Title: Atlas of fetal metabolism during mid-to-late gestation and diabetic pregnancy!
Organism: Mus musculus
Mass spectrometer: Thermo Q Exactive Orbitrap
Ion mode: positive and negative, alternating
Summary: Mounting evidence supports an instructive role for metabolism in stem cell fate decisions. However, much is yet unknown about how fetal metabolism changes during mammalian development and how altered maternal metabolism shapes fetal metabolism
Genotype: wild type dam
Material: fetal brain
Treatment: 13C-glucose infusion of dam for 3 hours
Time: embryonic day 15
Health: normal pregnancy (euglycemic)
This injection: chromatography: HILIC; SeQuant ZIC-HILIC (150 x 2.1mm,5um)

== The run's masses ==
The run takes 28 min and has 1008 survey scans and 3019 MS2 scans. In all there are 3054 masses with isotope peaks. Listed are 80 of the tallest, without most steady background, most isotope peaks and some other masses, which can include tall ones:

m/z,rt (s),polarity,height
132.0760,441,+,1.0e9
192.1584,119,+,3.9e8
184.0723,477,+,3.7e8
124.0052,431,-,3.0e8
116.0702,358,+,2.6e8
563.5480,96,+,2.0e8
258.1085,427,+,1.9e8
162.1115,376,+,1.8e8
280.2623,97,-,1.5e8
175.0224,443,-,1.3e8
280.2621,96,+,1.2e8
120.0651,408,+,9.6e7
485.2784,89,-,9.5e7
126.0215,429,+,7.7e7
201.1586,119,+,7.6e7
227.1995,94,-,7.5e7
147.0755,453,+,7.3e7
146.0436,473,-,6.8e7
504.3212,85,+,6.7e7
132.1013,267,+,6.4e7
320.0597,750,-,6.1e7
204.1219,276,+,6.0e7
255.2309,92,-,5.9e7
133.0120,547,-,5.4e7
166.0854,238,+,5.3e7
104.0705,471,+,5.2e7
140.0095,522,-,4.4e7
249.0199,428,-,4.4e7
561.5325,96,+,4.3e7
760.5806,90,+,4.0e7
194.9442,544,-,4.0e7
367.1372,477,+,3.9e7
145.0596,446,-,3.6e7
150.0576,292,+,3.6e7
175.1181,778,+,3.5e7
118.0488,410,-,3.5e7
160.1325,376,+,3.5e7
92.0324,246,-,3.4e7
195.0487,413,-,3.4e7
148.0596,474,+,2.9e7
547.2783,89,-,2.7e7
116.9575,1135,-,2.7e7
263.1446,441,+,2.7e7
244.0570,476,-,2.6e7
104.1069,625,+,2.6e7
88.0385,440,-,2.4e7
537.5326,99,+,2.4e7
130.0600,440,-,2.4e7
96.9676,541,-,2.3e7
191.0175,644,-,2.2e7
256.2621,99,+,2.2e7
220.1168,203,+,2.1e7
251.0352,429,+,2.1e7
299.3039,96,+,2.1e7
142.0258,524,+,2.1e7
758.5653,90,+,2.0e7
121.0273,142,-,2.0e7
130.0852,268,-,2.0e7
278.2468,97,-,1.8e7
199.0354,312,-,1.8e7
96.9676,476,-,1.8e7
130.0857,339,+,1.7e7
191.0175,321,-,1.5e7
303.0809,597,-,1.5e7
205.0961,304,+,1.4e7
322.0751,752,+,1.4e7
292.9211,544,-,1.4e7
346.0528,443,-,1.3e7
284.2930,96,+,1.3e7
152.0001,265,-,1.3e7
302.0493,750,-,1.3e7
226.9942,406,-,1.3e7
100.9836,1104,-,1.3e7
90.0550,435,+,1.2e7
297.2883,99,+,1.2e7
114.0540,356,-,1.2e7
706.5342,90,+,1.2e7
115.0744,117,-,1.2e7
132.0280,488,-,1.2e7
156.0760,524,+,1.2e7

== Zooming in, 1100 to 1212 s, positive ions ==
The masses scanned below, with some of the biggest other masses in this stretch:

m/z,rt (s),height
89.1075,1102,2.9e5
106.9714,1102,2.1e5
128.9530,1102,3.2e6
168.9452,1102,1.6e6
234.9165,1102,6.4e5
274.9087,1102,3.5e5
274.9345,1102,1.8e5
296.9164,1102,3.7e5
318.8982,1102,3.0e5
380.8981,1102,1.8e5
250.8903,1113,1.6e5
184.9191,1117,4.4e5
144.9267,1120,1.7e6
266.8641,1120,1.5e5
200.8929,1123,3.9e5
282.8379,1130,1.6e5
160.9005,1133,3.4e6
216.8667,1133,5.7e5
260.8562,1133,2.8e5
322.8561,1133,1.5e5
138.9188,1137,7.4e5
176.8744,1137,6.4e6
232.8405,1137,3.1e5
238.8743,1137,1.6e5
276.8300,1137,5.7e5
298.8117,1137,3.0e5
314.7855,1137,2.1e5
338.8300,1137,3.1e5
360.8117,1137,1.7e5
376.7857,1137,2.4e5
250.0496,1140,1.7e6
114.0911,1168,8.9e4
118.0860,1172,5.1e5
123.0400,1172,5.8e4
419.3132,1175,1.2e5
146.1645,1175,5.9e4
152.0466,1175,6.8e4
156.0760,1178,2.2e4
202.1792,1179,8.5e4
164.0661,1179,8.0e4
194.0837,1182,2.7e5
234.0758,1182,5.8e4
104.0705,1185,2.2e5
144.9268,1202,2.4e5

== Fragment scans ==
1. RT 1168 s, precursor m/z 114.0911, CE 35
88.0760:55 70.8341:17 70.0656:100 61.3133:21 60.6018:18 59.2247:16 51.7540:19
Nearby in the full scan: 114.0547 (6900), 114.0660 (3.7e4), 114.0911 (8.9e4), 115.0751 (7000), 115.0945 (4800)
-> C6H12NO+; most likely C6H11NO as [M+H]+. No structure assigned. Confidence 0.86.
Peaks:
  88.0760 C4H10NO+ (loss of C2H2)
  70.0656 C4H8N+ (loss of C2H4O)
Possible structures for C6H13NO2 [M+H-H2O]+ (probability):
  4-(2-Hydroxyethyl)morpholine, OCCN1CCOCC1 0.16
  none of these 0.84

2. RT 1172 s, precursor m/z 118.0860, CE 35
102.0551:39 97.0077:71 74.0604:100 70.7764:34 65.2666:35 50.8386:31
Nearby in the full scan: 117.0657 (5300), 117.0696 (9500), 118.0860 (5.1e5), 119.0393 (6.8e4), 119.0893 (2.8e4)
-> Ion formula C5H12NO2+; adduct and structure open. Some main peaks are unassigned, so the spectrum may be mixed.

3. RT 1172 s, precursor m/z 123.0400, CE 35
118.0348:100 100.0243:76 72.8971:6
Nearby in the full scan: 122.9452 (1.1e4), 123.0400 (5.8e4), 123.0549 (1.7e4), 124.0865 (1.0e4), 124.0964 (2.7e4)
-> Reads as magnesium adduct ion (MgC4H7N2O+). A better scan would help confirm this. Confidence 0.88.

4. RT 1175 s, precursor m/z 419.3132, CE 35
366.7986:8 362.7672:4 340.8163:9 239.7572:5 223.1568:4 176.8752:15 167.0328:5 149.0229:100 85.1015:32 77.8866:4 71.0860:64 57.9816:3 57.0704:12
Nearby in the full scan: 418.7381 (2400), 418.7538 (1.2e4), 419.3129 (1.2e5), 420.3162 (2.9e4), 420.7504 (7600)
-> C26H43O4+; most likely C26H42O4 as [M+H]+. No structure assigned. Confidence 0.96. Class: Benzene and substituted derivatives.
Peaks:
  167.0328 C8H7O4+
  149.0229 C8H5O3+
  85.1015 C6H13+
  71.0860 C5H11+
  57.0704 C4H9+

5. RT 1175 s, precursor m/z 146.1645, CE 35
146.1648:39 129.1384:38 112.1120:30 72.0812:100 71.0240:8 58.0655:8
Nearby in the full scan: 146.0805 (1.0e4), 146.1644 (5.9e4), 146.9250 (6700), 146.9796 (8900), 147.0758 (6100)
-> [M+H]+ of C7H19N3; probably spermidine, NCCCCNCCCN or a near isomer. Confidence 0.70. Class: Organonitrogen compounds.
Peaks:
  146.1648 precursor
  129.1384 C7H17N2+ (loss of NH3)
  72.0812 C4H10N+ (loss of C3H10N2)
  58.0655 C3H8N+ (loss of C4H12N2)
Possible structures for C7H19N3 [M+H]+ (probability):
  spermidine, NCCCCNCCCN 0.39
  none of these 0.61

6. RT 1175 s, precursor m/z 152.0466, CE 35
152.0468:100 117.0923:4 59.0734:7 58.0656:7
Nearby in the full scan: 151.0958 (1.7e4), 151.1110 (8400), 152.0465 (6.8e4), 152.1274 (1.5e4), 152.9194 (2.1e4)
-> Tentative composition C6H11KNO+. Another ion of the same compound would help confirm this. Confidence 0.90.
Peaks:
  152.0468 precursor
  58.0656 C3H8N+ (loss of C3H3KO)

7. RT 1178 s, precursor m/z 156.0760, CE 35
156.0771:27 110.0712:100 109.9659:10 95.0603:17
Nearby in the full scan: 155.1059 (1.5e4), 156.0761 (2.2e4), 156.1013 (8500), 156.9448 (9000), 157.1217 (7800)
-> C6H10N3O2+; most likely C6H9N3O2 as [M+H]+. No structure assigned. Confidence 0.73.
Peaks:
  156.0771 precursor
  110.0712 C5H8N3+ (loss of CH2O2)
  95.0603 C5H7N2+ (loss of CH3NO2)
Possible structures for C6H9N3O2 [M+H]+ (probability):
  histidine, NC(Cc1c[nH]cn1)C(=O)O 0.32
  3-Imidazolyl-alanine, NC(Cc1ncc[nH]1)C(=O)O 0.08
  Cc1ncc(N)n1CC(=O)O (in silico) 0.03
  none of these 0.57

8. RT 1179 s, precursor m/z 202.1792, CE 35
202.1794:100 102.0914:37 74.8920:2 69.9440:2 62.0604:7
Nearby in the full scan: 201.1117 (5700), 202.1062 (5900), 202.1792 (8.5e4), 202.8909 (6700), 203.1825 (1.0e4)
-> [M+H]+ of C11H23NO2; best candidate, uncertain: 4-Hydroxy-1-(2-hydroxyethyl)-2,2,6,6-tetramethylpiperidine, CC1(C)CC(O)CC(C)(C)N1CCO. Confidence 0.68.
Peaks:
  202.1794 precursor
  102.0914 C5H12NO+ (loss of C6H12O)
  62.0604 C2H8NO+ (loss of C9H16O)
Possible structures for C11H23NO2 [M+H]+ (probability):
  4-Hydroxy-1-(2-hydroxyethyl)-2,2,6,6-tetramethylpiperidine, CC1(C)CC(O)CC(C)(C)N1CCO 0.68
  none of these 0.32

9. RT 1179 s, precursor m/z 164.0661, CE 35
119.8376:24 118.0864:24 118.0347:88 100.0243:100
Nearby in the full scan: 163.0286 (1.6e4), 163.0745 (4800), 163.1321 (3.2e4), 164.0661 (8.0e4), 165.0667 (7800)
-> Reads as magnesium adduct ion (MgC6H10N3O+). A better scan would help confirm this. Confidence 0.85.

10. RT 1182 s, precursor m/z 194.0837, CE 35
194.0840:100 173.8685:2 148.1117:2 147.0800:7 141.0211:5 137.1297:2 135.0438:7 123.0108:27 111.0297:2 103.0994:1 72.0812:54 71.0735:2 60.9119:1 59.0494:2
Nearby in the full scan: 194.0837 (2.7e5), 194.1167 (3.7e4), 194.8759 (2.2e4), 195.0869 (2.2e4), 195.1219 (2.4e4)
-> Tentative composition C7H16NO3S+. Confidence 0.77.
Peaks:
  194.0840 precursor
  123.0108 C3H7O3S+ (loss of C4H9N)
  72.0812 C4H10N+ (loss of C3H6O3S)

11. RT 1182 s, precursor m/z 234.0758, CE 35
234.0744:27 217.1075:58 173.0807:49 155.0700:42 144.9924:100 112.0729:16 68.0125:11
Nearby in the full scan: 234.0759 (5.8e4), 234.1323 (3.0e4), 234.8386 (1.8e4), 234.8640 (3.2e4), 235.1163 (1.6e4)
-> [M+Na]+ of C7H17NO4S; best candidate, uncertain: C[N+](C)(CCO)CCCS(=O)(=O)[O-].

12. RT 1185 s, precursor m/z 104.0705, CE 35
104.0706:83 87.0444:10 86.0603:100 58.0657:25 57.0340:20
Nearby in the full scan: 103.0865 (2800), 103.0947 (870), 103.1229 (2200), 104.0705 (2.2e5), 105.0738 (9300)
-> [M+H]+ of C4H9NO2; best candidate, uncertain: 3-aminoisobutanoic acid, CC(CN)C(=O)O. Confidence 0.62.
Peaks:
  104.0706 precursor
  87.0444 C4H7O2+ (loss of NH3)
  86.0603 C4H8NO+ (loss of H2O)
  58.0657 C3H8N+ (loss of CH2O2)
  57.0340 C3H5O+ (loss of CH5NO)
Possible structures for C4H9NO2 [M+H]+ (probability):
  3-aminoisobutanoic acid, CC(CN)C(=O)O 0.62
  none of these 0.38

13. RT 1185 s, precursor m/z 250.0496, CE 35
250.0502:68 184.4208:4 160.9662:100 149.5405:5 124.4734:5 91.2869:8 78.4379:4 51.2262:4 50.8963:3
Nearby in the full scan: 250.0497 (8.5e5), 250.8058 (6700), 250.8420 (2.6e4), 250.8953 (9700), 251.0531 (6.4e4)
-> Ion formula C7H17KNO4S+; adduct and structure open. Another ion of the same compound would help confirm this. Confidence 0.96.
Peaks:
  250.0502 precursor
  160.9662 C3H6KO3S+ (loss of C4H11NO)

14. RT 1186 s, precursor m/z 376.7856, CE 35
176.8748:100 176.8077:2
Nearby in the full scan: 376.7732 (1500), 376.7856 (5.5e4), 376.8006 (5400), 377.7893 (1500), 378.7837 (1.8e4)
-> Reads as inorganic or metal-containing ion. Confidence 0.65.

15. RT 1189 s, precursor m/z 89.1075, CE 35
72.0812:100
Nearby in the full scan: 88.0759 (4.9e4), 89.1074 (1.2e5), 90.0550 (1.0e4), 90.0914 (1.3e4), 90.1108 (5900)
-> Likely Putrescine, NCCCCN (C4H12N2, [M+H]+). Confidence 0.90. Class: Organonitrogen compounds.
Peaks:
  72.0812 C4H10N+ (loss of NH3)
Possible structures for C4H12N2 [M+H]+ (probability):
  Putrescine, NCCCCN 0.90
  none of these 0.10

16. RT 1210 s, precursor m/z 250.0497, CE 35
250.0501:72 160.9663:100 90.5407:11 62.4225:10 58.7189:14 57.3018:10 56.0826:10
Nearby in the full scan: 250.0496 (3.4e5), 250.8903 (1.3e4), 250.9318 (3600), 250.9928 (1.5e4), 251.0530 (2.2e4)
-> Ion formula C7H17KNO4S+; adduct and structure open. Another ion of the same compound would help confirm this. Confidence 0.96.
Peaks:
  250.0501 precursor
  160.9663 C3H6KO3S+ (loss of C4H11NO)

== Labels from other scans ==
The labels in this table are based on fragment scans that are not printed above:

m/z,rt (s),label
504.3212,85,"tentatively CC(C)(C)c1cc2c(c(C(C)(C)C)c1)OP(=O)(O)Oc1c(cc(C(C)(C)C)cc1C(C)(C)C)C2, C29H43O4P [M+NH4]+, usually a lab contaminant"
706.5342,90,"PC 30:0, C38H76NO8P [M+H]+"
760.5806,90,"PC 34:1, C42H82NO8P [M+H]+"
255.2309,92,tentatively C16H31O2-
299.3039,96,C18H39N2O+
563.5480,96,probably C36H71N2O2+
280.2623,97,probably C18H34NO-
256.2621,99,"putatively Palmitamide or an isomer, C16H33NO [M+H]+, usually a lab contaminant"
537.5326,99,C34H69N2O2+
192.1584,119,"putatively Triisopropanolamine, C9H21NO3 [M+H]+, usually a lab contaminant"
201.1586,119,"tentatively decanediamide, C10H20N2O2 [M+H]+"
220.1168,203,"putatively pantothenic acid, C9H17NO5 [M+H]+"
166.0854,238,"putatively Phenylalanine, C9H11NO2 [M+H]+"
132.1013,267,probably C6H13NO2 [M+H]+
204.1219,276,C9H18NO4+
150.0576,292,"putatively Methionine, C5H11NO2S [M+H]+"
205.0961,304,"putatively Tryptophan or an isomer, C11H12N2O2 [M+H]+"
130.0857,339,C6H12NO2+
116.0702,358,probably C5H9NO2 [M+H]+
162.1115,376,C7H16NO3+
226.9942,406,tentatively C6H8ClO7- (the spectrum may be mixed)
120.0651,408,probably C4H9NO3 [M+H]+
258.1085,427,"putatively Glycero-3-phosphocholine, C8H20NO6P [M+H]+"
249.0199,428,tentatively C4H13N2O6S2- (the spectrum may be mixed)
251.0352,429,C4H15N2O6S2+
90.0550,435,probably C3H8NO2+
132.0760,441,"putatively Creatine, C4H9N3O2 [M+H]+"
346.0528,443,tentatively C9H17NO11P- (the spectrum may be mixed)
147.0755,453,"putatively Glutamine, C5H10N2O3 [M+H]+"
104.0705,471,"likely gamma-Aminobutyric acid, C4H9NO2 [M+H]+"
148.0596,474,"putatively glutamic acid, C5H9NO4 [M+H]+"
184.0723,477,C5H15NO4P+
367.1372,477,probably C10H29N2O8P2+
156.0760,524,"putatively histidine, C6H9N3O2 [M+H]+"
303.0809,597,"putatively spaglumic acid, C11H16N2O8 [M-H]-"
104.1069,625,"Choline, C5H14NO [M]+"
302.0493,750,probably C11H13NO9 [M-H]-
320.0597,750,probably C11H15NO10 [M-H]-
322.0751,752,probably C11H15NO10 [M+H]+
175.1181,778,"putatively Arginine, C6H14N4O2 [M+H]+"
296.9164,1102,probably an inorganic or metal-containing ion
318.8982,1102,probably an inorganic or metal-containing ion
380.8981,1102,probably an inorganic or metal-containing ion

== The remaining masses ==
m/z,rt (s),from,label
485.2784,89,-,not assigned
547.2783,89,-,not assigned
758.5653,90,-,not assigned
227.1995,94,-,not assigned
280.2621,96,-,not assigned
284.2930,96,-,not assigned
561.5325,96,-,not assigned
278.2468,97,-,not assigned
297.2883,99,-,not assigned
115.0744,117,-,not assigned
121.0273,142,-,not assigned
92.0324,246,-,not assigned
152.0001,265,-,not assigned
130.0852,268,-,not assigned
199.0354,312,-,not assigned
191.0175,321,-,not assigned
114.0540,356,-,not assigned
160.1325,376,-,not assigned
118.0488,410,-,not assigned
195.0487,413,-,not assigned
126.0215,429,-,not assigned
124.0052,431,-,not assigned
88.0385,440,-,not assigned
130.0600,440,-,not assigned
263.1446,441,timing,probably [2M+H]+ of the molecule that gives 132.0760 (putatively Creatine)
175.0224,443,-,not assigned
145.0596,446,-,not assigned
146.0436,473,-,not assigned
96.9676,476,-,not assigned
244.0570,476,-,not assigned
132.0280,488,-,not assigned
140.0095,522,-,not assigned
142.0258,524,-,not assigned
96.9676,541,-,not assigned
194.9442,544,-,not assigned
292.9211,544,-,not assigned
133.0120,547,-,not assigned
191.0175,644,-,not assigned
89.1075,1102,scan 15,"likely Putrescine, C4H12N2 [M+H]+"
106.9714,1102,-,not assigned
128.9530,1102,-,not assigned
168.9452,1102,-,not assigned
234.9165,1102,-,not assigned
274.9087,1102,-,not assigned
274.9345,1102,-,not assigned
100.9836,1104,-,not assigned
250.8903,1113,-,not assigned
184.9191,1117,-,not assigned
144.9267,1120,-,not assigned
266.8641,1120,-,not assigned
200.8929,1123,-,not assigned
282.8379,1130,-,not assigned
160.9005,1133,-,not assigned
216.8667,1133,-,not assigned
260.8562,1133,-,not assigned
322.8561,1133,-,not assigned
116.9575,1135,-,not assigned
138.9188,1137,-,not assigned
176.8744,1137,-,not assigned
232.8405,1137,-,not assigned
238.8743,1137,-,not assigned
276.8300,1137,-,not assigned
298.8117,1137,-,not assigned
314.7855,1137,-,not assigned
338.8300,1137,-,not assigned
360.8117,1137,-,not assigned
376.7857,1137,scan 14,probably an inorganic or metal-containing ion
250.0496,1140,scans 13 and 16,probably C7H17KNO4S+
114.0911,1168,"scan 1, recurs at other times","probably C6H11NO [M+H]+ (perhaps background, or a peak's tail)"
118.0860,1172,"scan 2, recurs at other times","probably C5H12NO2+ (the spectrum may be mixed) (perhaps background, or a peak's tail)"
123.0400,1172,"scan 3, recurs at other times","probably a magnesium adduct ion (perhaps background, or a peak's tail)"
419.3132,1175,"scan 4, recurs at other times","probably C26H42O4 [M+H]+ (perhaps background, or a peak's tail)"
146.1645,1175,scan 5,"likely spermidine or an isomer, C7H19N3 [M+H]+"
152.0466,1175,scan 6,tentatively C6H11KNO+
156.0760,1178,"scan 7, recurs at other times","probably C6H9N3O2 [M+H]+ (perhaps background, or a peak's tail)"
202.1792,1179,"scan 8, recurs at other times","tentatively 4-Hydroxy-1-(2-hydroxyethyl)-2,2,6,6-tetramethylpiperidine, C11H23NO2 [M+H]+, usually a lab contaminant (perhaps background, or a peak's tail)"
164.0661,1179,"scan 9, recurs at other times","probably a magnesium adduct ion (perhaps background, or a peak's tail)"
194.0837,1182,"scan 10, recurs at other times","tentatively C7H16NO3S+ (perhaps background, or a peak's tail)"
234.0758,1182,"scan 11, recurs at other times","tentatively C[N+](C)(CCO)CCCS(=O)(=O)[O-], C7H17NO4S [M+Na]+, usually a lab contaminant (perhaps background, or a peak's tail)"
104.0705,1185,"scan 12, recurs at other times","tentatively 3-aminoisobutanoic acid, C4H9NO2 [M+H]+ (perhaps background, or a peak's tail)"
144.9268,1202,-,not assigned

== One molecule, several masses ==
- At 441 s, 2 masses probably come from one molecule, putatively Creatine (C4H9N3O2): 132.0760 [M+H]+ and 263.1446 [2M+H]+.